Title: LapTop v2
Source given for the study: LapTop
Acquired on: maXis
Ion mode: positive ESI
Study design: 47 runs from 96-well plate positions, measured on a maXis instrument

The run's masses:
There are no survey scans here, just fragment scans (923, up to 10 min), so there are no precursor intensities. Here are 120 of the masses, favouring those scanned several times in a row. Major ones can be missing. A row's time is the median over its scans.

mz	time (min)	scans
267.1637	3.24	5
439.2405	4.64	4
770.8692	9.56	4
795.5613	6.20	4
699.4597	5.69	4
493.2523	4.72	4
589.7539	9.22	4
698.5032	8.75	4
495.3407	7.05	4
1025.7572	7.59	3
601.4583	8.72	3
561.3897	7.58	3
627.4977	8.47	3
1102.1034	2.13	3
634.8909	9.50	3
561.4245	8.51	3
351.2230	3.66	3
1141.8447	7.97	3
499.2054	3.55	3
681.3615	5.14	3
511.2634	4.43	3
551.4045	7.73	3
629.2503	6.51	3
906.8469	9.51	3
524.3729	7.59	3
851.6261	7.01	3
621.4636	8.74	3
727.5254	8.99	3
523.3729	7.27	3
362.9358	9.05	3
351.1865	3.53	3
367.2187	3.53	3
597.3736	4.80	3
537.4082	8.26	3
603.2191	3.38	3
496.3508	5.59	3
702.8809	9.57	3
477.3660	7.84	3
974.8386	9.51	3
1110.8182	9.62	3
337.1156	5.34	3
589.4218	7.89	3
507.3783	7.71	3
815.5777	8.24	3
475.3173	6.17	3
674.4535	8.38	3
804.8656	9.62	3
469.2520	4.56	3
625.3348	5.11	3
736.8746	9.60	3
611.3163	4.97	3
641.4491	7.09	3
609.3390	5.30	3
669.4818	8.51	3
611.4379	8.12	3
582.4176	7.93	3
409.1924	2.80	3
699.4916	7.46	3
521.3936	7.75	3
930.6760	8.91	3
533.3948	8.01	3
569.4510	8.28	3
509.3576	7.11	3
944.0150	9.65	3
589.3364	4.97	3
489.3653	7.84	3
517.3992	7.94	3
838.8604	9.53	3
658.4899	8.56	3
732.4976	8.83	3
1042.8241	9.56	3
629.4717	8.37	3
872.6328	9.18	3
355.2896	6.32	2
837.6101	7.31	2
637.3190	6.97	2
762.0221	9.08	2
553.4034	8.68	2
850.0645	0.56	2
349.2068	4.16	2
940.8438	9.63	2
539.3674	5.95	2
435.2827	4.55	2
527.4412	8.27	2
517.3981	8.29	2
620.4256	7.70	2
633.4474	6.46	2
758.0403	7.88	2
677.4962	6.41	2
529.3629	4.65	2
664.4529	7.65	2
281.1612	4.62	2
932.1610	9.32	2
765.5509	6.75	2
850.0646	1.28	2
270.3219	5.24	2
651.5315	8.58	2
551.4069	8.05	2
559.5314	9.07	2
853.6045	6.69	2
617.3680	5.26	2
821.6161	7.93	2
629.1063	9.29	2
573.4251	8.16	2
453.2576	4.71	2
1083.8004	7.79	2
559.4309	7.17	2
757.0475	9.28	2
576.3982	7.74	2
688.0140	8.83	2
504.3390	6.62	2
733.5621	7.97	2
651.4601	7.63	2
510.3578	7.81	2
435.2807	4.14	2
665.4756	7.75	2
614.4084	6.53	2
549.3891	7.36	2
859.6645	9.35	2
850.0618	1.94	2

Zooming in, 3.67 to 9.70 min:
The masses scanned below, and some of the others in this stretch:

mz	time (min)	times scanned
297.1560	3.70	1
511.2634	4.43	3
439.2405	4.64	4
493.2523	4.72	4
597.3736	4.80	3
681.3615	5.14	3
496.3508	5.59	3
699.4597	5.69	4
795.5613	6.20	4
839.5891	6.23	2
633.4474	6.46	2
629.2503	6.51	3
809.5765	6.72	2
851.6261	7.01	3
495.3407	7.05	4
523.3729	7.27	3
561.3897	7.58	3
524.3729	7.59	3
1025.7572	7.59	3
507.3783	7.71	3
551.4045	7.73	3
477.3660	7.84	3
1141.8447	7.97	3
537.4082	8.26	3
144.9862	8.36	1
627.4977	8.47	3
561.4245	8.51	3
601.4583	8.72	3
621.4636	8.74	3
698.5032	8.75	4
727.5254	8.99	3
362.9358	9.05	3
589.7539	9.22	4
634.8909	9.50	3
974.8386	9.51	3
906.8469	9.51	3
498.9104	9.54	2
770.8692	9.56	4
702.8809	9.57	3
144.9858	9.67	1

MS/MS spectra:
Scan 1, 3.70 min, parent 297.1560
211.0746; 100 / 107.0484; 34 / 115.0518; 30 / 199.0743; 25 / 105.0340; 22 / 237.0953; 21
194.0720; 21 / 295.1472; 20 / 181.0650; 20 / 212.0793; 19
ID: Tentative composition C13H21N4O4+. This spectrum alone may not be enough to confirm it. (p = 0.55).
Assigned peaks: 105.0340 C7H5O+; 107.0484 C7H7O+; 194.0720 C12H8N3+; 199.0743 C11H9N3O+•; 211.0746 C12H9N3O+•

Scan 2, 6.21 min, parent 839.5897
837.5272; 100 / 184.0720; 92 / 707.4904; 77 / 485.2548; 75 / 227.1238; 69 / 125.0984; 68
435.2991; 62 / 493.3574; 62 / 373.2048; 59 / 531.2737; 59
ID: Tentative composition C46H84N2O9P+.

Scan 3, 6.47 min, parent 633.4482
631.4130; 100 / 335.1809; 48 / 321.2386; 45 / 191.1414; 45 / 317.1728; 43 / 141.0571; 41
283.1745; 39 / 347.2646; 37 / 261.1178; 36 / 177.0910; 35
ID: Tentative composition C34H66O8P+. This ion alone may not settle the call.

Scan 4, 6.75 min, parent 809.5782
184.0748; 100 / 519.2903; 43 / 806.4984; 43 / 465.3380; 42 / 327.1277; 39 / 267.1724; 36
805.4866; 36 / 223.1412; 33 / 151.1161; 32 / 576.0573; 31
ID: Tentative composition C45H82N2O8P+.

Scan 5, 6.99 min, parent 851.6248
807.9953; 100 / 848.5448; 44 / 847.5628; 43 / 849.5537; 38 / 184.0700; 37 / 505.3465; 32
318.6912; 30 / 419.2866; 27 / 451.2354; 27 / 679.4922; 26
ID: Tentative composition C48H88N2O8P+.

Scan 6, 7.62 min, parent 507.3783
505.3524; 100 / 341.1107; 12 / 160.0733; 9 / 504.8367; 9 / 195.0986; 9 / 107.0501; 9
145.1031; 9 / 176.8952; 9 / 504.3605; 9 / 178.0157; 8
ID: Tentative composition C27H56O6P+. This ion alone may not settle the call. Much of the strong signal is not assigned to this ion.

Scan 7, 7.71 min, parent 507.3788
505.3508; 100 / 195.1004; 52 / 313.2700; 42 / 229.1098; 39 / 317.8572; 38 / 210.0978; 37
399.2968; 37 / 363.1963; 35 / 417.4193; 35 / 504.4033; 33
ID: Tentative composition C27H56O6P+. This ion alone may not settle the call.

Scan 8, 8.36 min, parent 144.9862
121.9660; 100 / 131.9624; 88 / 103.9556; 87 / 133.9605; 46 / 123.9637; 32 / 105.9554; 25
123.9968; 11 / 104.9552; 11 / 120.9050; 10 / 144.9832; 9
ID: Reads as inorganic or metal-containing ion. (p = 0.80)

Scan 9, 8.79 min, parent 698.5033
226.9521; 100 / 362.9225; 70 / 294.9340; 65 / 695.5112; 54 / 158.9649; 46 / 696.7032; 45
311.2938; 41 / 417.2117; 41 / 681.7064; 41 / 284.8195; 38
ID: Reads as inorganic or metal-containing ion. (p = 0.65)

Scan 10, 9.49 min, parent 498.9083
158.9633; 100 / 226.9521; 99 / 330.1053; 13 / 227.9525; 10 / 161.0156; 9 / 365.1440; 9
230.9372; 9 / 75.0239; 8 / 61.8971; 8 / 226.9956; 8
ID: Reads as inorganic or metal-containing ion. A better scan would help confirm this. (p = 0.68)

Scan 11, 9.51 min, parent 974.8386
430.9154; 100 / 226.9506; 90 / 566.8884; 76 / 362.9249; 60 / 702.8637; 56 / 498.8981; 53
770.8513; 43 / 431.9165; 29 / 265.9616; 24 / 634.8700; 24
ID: Tentative composition C58H113NNaO8+. This ion alone may not settle the call. Much of the strong signal is not assigned to this ion.

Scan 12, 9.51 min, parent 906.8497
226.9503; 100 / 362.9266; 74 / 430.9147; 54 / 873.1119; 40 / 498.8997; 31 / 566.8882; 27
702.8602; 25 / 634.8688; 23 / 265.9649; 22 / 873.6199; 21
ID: Tentative composition C57H112NO6+. Much of the strong signal is not assigned to this ion.

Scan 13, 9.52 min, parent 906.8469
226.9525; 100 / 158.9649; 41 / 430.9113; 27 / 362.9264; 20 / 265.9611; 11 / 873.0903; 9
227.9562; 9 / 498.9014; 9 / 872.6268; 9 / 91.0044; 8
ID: Tentative composition C57H112NO6+. Much of the strong signal is not assigned to this ion.

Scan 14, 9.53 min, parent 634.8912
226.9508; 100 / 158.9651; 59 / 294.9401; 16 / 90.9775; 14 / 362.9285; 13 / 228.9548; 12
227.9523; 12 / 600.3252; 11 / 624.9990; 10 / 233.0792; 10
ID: Reads as inorganic or metal-containing ion. (p = 0.65)

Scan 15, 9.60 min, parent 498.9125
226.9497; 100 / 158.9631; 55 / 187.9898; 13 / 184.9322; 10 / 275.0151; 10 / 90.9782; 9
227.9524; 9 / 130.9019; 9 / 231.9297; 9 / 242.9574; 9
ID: Reads as inorganic or metal-containing ion. (p = 0.65)

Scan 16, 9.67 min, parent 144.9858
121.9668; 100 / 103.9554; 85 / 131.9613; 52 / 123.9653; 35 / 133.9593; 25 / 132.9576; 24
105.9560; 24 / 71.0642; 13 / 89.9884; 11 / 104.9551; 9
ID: Reads as inorganic or metal-containing ion. (p = 0.80)

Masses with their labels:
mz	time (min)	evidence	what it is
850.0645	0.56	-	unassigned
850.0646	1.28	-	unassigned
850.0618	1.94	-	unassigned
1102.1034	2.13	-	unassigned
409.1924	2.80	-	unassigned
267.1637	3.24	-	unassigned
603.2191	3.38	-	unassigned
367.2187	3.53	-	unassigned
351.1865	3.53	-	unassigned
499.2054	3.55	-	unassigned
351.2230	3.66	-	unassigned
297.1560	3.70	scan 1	tentatively C13H21N4O4+
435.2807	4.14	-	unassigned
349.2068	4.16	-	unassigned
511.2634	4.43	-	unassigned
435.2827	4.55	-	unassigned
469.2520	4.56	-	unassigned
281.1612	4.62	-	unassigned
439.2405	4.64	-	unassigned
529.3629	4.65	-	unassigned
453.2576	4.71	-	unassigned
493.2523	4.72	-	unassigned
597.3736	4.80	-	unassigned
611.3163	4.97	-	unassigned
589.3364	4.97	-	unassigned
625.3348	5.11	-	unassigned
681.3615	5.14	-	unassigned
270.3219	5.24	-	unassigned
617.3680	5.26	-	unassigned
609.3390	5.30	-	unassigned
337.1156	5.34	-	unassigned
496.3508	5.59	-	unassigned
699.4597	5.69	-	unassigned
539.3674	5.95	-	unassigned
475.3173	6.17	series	probably an ethoxylated polymer, in a series with steps of C2H4O
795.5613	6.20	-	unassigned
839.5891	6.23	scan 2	tentatively C46H84N2O9P+
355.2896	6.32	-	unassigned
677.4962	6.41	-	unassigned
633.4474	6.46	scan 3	tentatively C34H66O8P+
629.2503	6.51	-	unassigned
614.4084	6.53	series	probably an ethoxylated polymer, in a series with steps of C2H4O
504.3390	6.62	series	probably an ethoxylated polymer, in a series with steps of C2H4O
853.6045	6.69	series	probably an ethoxylated polymer, in a series with steps of C2H4O
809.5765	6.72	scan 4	tentatively C45H82N2O8P+
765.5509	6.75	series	probably an ethoxylated polymer, in a series with steps of C2H4O
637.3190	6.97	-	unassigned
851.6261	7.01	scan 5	tentatively C48H88N2O8P+
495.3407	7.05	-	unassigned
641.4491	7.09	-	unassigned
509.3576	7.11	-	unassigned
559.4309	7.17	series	probably an ethoxylated polymer, in a series with steps of C2H4O
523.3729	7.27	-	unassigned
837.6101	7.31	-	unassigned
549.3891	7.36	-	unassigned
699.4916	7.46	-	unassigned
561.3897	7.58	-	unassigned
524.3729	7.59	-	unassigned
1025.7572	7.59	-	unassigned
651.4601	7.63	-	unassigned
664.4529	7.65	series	probably an ethoxylated polymer, in a series with steps of C2H4O
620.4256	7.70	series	probably an ethoxylated polymer, in a series with steps of C2H4O
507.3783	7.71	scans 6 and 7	tentatively C27H56O6P+ (the spectrum may be mixed)
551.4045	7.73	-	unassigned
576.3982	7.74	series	probably an ethoxylated polymer, in a series with steps of C2H4O
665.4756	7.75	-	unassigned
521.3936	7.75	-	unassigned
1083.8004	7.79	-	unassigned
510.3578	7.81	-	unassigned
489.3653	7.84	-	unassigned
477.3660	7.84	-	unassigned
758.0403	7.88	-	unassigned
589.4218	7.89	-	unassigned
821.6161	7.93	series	probably an ethoxylated polymer, in a series with steps of C2H4O
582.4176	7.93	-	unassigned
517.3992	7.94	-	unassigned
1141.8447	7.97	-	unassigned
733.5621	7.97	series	probably an ethoxylated polymer, in a series with steps of C2H4O
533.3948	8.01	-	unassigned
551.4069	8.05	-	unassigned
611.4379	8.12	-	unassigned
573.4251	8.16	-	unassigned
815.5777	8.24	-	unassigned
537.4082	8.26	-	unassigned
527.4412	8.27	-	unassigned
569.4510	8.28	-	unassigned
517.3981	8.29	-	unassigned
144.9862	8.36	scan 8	probably an inorganic or metal-containing ion
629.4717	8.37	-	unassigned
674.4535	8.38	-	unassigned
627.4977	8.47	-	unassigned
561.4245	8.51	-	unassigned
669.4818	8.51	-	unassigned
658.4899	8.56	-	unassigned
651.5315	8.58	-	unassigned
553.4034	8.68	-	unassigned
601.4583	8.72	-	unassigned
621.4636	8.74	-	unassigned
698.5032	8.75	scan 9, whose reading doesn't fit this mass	unassigned
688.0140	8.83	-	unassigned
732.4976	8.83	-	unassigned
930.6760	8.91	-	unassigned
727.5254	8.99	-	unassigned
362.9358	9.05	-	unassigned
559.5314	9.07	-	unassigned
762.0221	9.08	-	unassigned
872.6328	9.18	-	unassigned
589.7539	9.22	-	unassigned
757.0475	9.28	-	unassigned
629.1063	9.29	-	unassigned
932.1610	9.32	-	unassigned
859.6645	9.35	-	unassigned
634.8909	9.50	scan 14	probably an inorganic or metal-containing ion
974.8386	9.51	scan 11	tentatively C58H113NNaO8+ (the spectrum may be mixed)
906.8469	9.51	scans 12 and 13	tentatively C57H112NO6+ (the spectrum may be mixed)
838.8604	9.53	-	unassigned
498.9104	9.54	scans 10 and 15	probably an inorganic or metal-containing ion
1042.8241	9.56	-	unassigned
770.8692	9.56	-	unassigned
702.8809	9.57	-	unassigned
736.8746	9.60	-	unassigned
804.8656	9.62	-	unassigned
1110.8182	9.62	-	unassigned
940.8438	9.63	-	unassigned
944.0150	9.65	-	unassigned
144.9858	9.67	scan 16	probably an inorganic or metal-containing ion